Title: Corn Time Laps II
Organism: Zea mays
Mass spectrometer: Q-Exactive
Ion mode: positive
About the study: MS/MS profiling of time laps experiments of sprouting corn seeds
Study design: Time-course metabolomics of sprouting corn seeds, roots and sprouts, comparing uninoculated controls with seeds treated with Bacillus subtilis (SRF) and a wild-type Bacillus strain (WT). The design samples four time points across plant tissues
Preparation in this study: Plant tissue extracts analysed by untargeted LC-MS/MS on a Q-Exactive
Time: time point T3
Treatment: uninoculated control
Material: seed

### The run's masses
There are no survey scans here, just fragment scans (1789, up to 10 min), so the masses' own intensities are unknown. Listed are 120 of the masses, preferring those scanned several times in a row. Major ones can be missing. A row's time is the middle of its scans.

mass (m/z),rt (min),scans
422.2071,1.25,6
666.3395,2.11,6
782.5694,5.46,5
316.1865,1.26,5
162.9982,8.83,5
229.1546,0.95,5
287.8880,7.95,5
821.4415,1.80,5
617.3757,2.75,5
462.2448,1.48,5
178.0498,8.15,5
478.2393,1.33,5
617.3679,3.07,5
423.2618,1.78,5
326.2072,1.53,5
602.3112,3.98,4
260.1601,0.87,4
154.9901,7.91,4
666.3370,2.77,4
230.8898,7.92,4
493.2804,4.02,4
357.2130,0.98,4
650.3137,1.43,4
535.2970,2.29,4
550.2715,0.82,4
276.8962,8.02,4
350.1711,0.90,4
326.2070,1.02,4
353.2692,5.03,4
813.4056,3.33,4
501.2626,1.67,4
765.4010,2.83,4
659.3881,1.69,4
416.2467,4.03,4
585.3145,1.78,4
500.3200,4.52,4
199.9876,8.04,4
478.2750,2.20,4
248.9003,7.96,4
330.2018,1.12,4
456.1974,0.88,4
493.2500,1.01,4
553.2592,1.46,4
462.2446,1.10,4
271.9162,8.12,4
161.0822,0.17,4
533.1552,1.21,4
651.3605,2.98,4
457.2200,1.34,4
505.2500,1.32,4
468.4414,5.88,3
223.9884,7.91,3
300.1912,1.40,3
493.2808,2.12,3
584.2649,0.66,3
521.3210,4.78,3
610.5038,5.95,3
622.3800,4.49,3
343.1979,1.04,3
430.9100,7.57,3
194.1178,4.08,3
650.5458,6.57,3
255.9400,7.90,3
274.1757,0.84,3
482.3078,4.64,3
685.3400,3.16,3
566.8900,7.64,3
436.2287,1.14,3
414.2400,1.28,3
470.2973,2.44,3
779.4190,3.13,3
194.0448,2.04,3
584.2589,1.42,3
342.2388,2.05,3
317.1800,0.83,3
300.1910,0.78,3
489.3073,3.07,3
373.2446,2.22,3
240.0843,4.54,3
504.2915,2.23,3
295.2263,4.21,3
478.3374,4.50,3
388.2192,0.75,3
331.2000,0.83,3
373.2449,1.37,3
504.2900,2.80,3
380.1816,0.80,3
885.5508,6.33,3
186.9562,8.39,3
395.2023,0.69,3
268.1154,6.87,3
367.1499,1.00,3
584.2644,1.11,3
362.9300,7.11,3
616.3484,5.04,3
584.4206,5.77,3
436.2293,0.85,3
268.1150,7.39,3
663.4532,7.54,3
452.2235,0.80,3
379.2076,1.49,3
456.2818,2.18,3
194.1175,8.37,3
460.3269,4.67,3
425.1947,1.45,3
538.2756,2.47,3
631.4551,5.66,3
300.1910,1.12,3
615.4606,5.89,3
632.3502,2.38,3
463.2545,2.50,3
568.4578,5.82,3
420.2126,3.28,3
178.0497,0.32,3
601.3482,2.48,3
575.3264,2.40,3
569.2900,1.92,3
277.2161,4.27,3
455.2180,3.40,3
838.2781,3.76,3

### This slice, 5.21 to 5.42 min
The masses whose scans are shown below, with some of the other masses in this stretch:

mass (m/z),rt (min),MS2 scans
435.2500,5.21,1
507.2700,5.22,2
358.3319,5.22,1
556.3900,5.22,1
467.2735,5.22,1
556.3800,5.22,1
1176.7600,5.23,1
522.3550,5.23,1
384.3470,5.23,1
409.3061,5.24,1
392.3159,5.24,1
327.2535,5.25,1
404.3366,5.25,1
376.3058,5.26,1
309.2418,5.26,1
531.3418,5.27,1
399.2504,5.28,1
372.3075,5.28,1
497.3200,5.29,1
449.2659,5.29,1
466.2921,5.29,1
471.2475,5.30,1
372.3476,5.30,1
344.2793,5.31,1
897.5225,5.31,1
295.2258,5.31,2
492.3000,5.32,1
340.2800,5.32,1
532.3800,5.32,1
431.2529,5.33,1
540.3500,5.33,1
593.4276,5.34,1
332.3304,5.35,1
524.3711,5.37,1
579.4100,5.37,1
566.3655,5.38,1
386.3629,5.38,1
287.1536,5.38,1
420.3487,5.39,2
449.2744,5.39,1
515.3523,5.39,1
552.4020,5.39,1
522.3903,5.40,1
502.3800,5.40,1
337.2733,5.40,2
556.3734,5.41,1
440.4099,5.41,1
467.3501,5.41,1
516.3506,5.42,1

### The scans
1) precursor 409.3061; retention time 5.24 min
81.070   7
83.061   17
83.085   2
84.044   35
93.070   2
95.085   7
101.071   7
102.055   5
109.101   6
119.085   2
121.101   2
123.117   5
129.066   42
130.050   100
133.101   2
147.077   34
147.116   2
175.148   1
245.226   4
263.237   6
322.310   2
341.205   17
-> Tentatively the lipid FA 18:2 amide of glutamine (C23H40N2O4, [M+H]+).
Peaks: 81.070 = C6H9+; 83.061 = C4H7N2+; 84.044 = C4H6NO+; 95.085 = C7H11+; 101.071 = C4H9N2O+; 102.055 = C4H8NO2+; 109.101 = C8H13+; 123.117 = C9H15+; 129.066 = C5H9N2O2+; 130.050 = C5H8NO3+; 147.077 = C5H11N2O3+; 245.226 = C18H29+; 263.237 = C18H31O+

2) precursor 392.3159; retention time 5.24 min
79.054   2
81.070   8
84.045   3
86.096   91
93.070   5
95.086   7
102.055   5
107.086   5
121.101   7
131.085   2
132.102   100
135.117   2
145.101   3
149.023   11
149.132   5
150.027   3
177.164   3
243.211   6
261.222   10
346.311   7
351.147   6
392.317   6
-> C24H42NO3+; most likely C24H41NO3 as [M+H]+. No structure assigned. Class: Carboxylic acids and derivatives.
Peaks: 81.070 = C6H9+; 86.096 = C5H12N+; 93.070 = C7H9+; 95.086 = C7H11+; 102.055 = C4H8NO2+; 107.086 = C8H11+; 121.101 = C9H13+; 132.102 = C6H14NO2+; 149.023 = C8H5O3+; 149.132 = C11H17+; 243.211 = C18H27+; 261.222 = C18H29O+; 346.311 = C23H40NO+; 392.317 = C24H42NO3+ (precursor)

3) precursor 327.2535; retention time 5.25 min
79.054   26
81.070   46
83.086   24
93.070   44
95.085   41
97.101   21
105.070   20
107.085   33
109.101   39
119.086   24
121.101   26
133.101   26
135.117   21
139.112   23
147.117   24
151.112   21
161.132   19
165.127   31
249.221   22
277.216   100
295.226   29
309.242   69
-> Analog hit: methyl (2E,6E,10R)-10,11-dihydroxy-3,7,11-trimethyldodeca-2,6-dienoate | COC(=O)C=C(C)CCC=C(C)CCC(O)C(C)(C)O | [M+H]+ | delta +42.0470 | +C3H6. So [M+H]+ of C19H34O4. Treat the relationship as a lead only.
Peaks: 79.054 = C6H7+; 81.070 = C6H9+; 83.086 = C6H11+; 93.070 = C7H9+; 95.085 = C7H11+; 97.101 = C7H13+; 105.070 = C8H9+; 107.085 = C8H11+; 109.101 = C8H13+; 119.086 = C9H11+; 121.101 = C9H13+; 133.101 = C10H13+; 135.117 = C10H15+; 147.117 = C11H15+; 151.112 = C10H15O+; 161.132 = C12H17+; 165.127 = C11H17O+; 249.221 = C17H29O+; 277.216 = C18H29O2+; 295.226 = C18H31O3+; 309.242 = C19H33O3+

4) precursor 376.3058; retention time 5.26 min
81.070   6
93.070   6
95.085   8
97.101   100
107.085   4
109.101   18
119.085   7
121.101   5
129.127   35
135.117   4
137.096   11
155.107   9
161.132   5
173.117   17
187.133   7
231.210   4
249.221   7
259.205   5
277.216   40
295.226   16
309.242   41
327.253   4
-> C20H42NO5+; most likely C20H38O5 as [M+NH4]+. No structure assigned.
Peaks: 81.070 = C6H9+; 93.070 = C7H9+; 95.085 = C7H11+; 97.101 = C7H13+; 109.101 = C8H13+; 119.085 = C9H11+; 121.101 = C9H13+; 129.127 = C8H17O+; 137.096 = C9H13O+; 155.107 = C9H15O2+; 161.132 = C12H17+; 173.117 = C9H17O3+; 187.133 = C10H19O3+; 249.221 = C17H29O+; 259.205 = C18H27O+; 277.216 = C18H29O2+; 295.226 = C18H31O3+; 309.242 = C19H33O3+; 327.253 = C19H35O4+

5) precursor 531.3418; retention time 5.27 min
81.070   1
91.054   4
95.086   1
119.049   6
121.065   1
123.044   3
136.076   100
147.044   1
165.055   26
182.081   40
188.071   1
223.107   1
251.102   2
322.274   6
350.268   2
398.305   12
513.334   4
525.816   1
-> C30H47N2O6+; most likely C30H46N2O6 as [M+H]+. No structure assigned. Class: Carboxylic acids and derivatives.
Peaks: 91.054 = C7H7+; 119.049 = C8H7O+; 136.076 = C8H10NO+; 165.055 = C9H9O3+; 182.081 = C9H12NO3+; 322.274 = C20H36NO2+; 398.305 = C26H40NO2+; 513.334 = C30H45N2O5+
Chance of each structure for C30H46N2O6 [M+H]+: CCCCCC=CCC=CCCCCCCCC(=O)NC(CO)C(=O)NC(Cc1ccc(O)cc1)C(=O)O (in silico): 13%; CCCCCC=CCC=CCCCCCCCC(=O)NC(Cc1ccc(O)cc1)C(=O)NC(CO)C(=O)O (in silico): 10%; other: 77%

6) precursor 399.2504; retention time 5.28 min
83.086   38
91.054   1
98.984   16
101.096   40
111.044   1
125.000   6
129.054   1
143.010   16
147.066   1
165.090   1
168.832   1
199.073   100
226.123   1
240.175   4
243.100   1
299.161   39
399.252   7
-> Neutral formula C18H39O7P ([M+H]+); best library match Tri(butoxyethyl)phosphate, SMILES CCCCOCCOP(=O)(OCCOCCCC)OCCOCCCC.
Peaks: 83.086 = C6H11+; 98.984 = H4O4P+; 101.096 = C6H13O+; 125.000 = C2H6O4P+; 143.010 = C2H8O5P+; 199.073 = C6H16O5P+; 243.100 = C8H20O6P+; 299.161 = C12H28O6P+; 399.252 = C18H40O7P+ (precursor)

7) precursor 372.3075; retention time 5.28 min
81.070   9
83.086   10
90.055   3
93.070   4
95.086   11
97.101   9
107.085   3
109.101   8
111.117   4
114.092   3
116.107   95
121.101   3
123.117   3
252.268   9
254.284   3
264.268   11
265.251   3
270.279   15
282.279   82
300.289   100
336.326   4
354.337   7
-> Small ions: 116.107 C6H14NO+, 109.101 C8H13+, 97.101 C7H13+, 95.086 C7H11+, 83.086 C6H11+, 81.070 C6H9+. No formula scored well. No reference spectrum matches.

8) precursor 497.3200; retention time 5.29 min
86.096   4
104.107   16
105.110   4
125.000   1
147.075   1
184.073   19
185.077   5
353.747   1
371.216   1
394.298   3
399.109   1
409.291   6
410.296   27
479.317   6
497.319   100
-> Small ions: 104.107 C5H14NO+, 86.096 C5H12N+. No formula scored well. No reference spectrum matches.

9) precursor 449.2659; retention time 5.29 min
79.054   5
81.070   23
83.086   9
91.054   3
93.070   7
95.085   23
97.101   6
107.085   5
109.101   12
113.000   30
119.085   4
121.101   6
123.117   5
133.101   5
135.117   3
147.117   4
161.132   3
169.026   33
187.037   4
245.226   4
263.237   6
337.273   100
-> C22H42O7P+; most likely C22H41O7P as [M+H]+. No structure assigned. Class: Glycerophospholipids.
Peaks: 79.054 = C6H7+; 81.070 = C6H9+; 83.086 = C6H11+; 93.070 = C7H9+; 95.085 = C7H11+; 97.101 = C7H13+; 107.085 = C8H11+; 109.101 = C8H13+; 113.000 = CH6O4P+; 119.085 = C9H11+; 121.101 = C9H13+; 123.117 = C9H15+; 133.101 = C10H13+; 169.026 = C4H10O5P+; 187.037 = C4H12O6P+; 263.237 = C18H31O+; 337.273 = C21H37O3+
Chance of each structure for C22H41O7P [M+H]+: CCCCCC=CCC=CCCCCCCCC(=O)OCC(O)COP(=O)(O)OC: 44%; CCCCCC=CCC=CCCCCCCCC(=O)OC(CO)COP(=O)(O)OC (in silico): 5%; other: 51%

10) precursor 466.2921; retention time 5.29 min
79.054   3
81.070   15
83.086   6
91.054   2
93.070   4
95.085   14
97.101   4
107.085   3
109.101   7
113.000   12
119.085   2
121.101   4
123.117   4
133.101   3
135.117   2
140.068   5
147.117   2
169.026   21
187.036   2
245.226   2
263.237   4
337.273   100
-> Comes out with scan 9, and together they fit one molecule, C22H41O7P, as [M+H]+ there and [M+NH4]+ here. [M+NH4]+ of C22H41O7P; a weak lead is CCCCCC=CCC=CCCCCCCCC(=O)OCC(O)COP(=O)(O)OC or something close to it. Class: Glycerophospholipids.
Peaks: 81.070 = C6H9+; 83.086 = C6H11+; 93.070 = C7H9+; 95.085 = C7H11+; 97.101 = C7H13+; 109.101 = C8H13+; 113.000 = CH6O4P+; 123.117 = C9H15+; 169.026 = C4H10O5P+; 337.273 = C21H37O3+

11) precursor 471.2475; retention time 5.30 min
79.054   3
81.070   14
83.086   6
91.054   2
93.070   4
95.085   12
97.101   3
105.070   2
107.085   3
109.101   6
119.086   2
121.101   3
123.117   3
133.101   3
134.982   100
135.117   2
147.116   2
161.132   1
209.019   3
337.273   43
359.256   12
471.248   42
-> Appears at about the same time as scan 10, and the two masses fit one molecule, C22H41O7P, as [M+NH4]+ there and [M+Na]+ here. So this ion is probably C22H41NaO7P+.
Peaks: 81.070 = C6H9+; 83.086 = C6H11+; 93.070 = C7H9+; 95.085 = C7H11+; 109.101 = C8H13+; 134.982 = CH5NaO4P+; 337.273 = C21H37O3+; 359.256 = C21H36NaO3+; 471.248 = C22H41NaO7P+ (precursor)
Chance of each structure for C22H41O7P [M+Na]+: CCCCCC=CCC=CCCCCCCCC(=O)OCC(O)COP(=O)(O)OC: 43%; CCCCCC=CCC=CCCCCCCCC(=O)OC(CO)COP(=O)(O)OC (in silico): 6%; other: 51%

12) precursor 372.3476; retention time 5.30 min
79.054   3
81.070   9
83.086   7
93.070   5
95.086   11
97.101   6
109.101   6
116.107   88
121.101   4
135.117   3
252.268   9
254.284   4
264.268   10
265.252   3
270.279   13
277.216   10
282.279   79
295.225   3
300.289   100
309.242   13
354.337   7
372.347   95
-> C22H46NO3+; most likely C22H45NO3 as [M+H]+. No structure assigned.
Peaks: 81.070 = C6H9+; 83.086 = C6H11+; 93.070 = C7H9+; 95.086 = C7H11+; 97.101 = C7H13+; 109.101 = C8H13+; 116.107 = C6H14NO+; 252.268 = C17H34N+; 270.279 = C17H36NO+; 282.279 = C18H36NO+; 300.289 = C18H38NO2+; 354.337 = C22H44NO2+; 372.347 = C22H46NO3+ (precursor)

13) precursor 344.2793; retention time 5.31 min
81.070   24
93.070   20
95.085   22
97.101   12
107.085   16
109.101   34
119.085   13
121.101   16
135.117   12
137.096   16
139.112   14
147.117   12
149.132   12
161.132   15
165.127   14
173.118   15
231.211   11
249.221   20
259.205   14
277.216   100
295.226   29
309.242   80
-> Appears at about the same time as scan 3, and the two masses fit one molecule, C19H34O4, as [M+H]+ there and [M+NH4]+ here. The ion is then C19H38NO4+.
Peaks: 81.070 = C6H9+; 93.070 = C7H9+; 95.085 = C7H11+; 97.101 = C7H13+; 107.085 = C8H11+; 109.101 = C8H13+; 119.085 = C9H11+; 121.101 = C9H13+; 135.117 = C10H15+; 137.096 = C9H13O+; 139.112 = C9H15O+; 147.117 = C11H15+; 149.132 = C11H17+; 161.132 = C12H17+; 165.127 = C11H17O+; 173.118 = C9H17O3+; 231.211 = C17H27+; 249.221 = C17H29O+; 259.205 = C18H27O+; 277.216 = C18H29O2+; 295.226 = C18H31O3+; 309.242 = C19H33O3+

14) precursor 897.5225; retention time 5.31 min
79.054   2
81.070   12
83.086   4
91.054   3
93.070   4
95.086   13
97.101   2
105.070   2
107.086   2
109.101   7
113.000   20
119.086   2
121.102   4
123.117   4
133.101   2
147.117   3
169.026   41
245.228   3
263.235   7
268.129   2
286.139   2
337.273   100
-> Elutes with scan 10, and together they fit one molecule, C22H41O7P, as [M+NH4]+ there and [2M+H]+ here. That would make the ion C44H83O14P2+.
Peaks: 81.070 = C6H9+; 95.086 = C7H11+; 109.101 = C8H13+; 113.000 = CH6O4P+; 123.117 = C9H15+; 169.026 = C4H10O5P+; 337.273 = C21H37O3+

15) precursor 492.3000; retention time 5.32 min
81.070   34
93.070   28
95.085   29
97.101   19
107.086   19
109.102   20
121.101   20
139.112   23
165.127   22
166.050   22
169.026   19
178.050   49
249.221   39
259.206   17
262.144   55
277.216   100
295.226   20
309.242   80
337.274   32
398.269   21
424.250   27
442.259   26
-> Small ions: 139.112 C9H15O+, 121.101 C9H13+, 109.102 C8H13+, 107.086 C8H11+, 97.101 C7H13+, 95.085 C7H11+, 93.070 C7H9+, 81.070 C6H9+. No formula scored well. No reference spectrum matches.

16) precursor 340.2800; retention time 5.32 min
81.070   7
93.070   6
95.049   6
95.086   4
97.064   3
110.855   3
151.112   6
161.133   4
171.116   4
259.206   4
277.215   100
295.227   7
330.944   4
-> Small ions: 93.070 C7H9+, 81.070 C6H9+. No formula scored well. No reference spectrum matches.

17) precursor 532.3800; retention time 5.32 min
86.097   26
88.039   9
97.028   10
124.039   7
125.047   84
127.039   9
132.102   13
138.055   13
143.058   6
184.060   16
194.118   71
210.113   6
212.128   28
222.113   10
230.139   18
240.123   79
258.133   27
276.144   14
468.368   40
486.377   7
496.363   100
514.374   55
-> Small ions: 138.055 C7H8NO2+, 88.039 C3H6NO2+, 86.097 C5H12N+. No formula scored well. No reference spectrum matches.

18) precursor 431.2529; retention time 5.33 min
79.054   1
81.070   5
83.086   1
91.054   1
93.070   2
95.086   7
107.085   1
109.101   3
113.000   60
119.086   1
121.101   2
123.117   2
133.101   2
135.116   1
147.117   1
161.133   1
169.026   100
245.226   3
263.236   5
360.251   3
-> Tentative composition C22H40O6P+. Another ion of the same compound would help confirm this.
Peaks: 81.070 = C6H9+; 95.086 = C7H11+; 113.000 = CH6O4P+; 169.026 = C4H10O5P+; 263.236 = C18H31O+

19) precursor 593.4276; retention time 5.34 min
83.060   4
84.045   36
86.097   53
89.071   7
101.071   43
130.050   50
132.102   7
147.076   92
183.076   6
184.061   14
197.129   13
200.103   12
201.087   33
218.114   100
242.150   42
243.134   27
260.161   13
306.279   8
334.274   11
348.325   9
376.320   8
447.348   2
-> Tentative composition C32H57N4O6+.
Peaks: 84.045 = C4H6NO+; 86.097 = C5H12N+; 89.071 = C3H9N2O+; 101.071 = C4H9N2O+; 130.050 = C5H8NO3+; 132.102 = C6H14NO2+; 147.076 = C5H11N2O3+; 183.076 = C8H11N2O3+; 184.061 = C8H10NO4+; 197.129 = C10H17N2O2+; 200.103 = C8H14N3O3+; 201.087 = C8H13N2O4+; 218.114 = C8H16N3O4+; 242.150 = C11H20N3O3+; 243.134 = C11H19N2O4+; 260.161 = C11H22N3O4+; 306.279 = C20H36NO+; 334.274 = C21H36NO2+; 348.325 = C23H42NO+; 376.320 = C24H42NO2+

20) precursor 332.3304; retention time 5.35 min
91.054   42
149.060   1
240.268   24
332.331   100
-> [M]+ of C23H42N; a weak lead is Benzyl-dimethyl-tetradecylammonium, CCCCCCCCCCCCCC[N+](C)(C)Cc1ccccc1 or something close to it. Class: Benzene and substituted derivatives.
Peaks: 91.054 = C7H7+; 240.268 = C16H34N+; 332.331 = C23H42N+ (precursor)

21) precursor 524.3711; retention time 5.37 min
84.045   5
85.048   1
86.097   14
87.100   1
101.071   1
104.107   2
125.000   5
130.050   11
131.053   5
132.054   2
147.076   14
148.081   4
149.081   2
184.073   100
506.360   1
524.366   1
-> [M+H]+ of LPC 18:0, C26H54NO7P (rule-based lipid annotation). Branching and the place of the chain on the backbone are not determined.
Peaks: 84.045 = C4H6NO+; 86.097 = C5H12N+; 125.000 = C2H6O4P+; 130.050 = C5H8NO3+; 184.073 = C5H15NO4P+; 524.366 = C26H55NO7P+ (precursor)

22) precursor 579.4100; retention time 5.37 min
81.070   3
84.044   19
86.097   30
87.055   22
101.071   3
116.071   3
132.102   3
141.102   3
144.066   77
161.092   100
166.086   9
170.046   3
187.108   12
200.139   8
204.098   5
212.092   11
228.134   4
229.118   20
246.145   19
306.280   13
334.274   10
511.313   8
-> Tentative composition C31H55N4O6+. Another ion of the same compound would help confirm this.
Peaks: 84.044 = C4H6NO+; 86.097 = C5H12N+; 87.055 = C3H7N2O+; 144.066 = C6H10NO3+; 161.092 = C6H13N2O3+; 166.086 = C9H12NO2+; 187.108 = C8H15N2O3+; 200.139 = C9H18N3O2+; 204.098 = C7H14N3O4+; 212.092 = C10H14NO4+; 229.118 = C10H17N2O4+; 246.145 = C10H20N3O4+; 306.280 = C20H36NO+; 334.274 = C21H36NO2+

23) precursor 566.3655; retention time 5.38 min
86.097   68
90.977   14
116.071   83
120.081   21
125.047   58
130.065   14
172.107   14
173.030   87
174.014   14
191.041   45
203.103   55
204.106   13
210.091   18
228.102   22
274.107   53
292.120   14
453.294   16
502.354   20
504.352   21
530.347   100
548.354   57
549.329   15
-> Mass differences fit H2O to 548.354, 2 H2O to 530.347. Small ions: 172.107 C7H14N3O2+, 130.065 C9H8N+, 120.081 C8H10N+, 116.071 C5H10NO2+, 86.097 C5H12N+. No formula scored well. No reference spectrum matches.

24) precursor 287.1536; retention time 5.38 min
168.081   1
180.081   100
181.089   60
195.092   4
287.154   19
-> C20H19N2+; most likely C20H18N2 as [M+H]+. No structure assigned.
Peaks: 180.081 = C13H10N+; 181.089 = C13H11N+•; 287.154 = C20H19N2+ (precursor)

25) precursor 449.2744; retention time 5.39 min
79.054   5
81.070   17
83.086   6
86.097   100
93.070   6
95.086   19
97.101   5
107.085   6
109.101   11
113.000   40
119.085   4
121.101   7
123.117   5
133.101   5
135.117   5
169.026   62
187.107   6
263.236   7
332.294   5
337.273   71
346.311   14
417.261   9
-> Small ions: 135.117 C10H15+, 133.101 C10H13+, 123.117 C9H15+, 121.101 C9H13+, 109.101 C8H13+, 107.085 C8H11+, 95.086 C7H11+, 93.070 C7H9+, 86.097 C5H12N+, 83.086 C6H11+, 81.070 C6H9+. No formula scored well. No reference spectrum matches.

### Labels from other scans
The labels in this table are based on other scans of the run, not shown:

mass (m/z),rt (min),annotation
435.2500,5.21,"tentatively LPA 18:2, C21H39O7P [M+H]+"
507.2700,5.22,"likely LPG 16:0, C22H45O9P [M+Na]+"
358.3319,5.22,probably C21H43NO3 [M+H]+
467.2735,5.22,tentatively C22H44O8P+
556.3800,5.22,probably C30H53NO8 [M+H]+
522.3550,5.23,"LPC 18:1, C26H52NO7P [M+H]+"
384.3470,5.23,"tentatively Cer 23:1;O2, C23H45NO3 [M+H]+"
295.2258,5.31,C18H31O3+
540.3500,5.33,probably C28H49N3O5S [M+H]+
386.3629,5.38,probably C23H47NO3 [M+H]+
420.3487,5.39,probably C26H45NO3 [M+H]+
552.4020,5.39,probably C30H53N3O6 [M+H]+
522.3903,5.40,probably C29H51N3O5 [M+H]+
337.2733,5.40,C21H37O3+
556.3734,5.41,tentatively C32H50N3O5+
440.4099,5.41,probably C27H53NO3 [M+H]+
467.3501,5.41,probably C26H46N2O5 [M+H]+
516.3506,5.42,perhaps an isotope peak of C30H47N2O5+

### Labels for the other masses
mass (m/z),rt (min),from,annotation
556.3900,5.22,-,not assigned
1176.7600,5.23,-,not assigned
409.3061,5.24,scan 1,"tentatively FA 18:2 amide of glutamine, C23H40N2O4 [M+H]+"
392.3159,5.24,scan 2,probably C24H41NO3 [M+H]+
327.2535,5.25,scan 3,probably C19H34O4 [M+H]+
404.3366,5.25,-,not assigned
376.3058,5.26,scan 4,probably C20H38O5 [M+NH4]+
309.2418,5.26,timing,probably [M+H-H2O]+ of the molecule that gives 327.2535 (C19H34O4)
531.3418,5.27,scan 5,probably C30H46N2O6 [M+H]+
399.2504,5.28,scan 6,"putatively Tri(butoxyethyl)phosphate, C18H39O7P [M+H]+, usually a lab contaminant"
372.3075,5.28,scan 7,not assigned
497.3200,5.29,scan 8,not assigned
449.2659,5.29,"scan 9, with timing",probably [M+H]+ of the molecule that gives 466.2921 (tentatively CCCCCC=CCC=CCCCCCCCC(=O)OCC(O)COP(=O)(O)OC or an isomer)
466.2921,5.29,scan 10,"tentatively CCCCCC=CCC=CCCCCCCCC(=O)OCC(O)COP(=O)(O)OC or an isomer, C22H41O7P [M+NH4]+"
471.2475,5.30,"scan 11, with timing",probably [M+Na]+ of the molecule that gives 466.2921 (tentatively CCCCCC=CCC=CCCCCCCCC(=O)OCC(O)COP(=O)(O)OC or an isomer)
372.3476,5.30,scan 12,probably C22H45NO3 [M+H]+
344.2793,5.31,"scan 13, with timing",probably [M+NH4]+ of the molecule that gives 327.2535 (C19H34O4)
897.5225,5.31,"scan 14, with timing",probably [2M+H]+ of the molecule that gives 466.2921 (tentatively CCCCCC=CCC=CCCCCCCCC(=O)OCC(O)COP(=O)(O)OC or an isomer)
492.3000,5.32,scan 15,not assigned
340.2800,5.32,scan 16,not assigned
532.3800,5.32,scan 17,not assigned
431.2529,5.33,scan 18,tentatively C22H40O6P+
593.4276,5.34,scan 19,tentatively C32H57N4O6+
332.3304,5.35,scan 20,"tentatively Benzyl-dimethyl-tetradecylammonium or an isomer, C23H42N [M]+, usually a lab contaminant"
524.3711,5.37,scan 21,"LPC 18:0, C26H54NO7P [M+H]+"
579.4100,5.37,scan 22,tentatively C31H55N4O6+
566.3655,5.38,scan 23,not assigned
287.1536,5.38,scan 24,probably C20H18N2 [M+H]+
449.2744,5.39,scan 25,not assigned
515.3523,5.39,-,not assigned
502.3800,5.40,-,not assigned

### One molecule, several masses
- At 5.25 min, 3 masses probably come from one molecule, C19H34O4: 327.2535 [M+H]+, 344.2793 [M+NH4]+ and 309.2418 [M+H-H2O]+.
- At 5.29 min, 4 masses probably come from one molecule, tentatively CCCCCC=CCC=CCCCCCCCC(=O)OCC(O)COP(=O)(O)OC or an isomer (C22H41O7P): 466.2921 [M+NH4]+, 449.2659 [M+H]+, 471.2475 [M+Na]+ and 897.5225 [2M+H]+.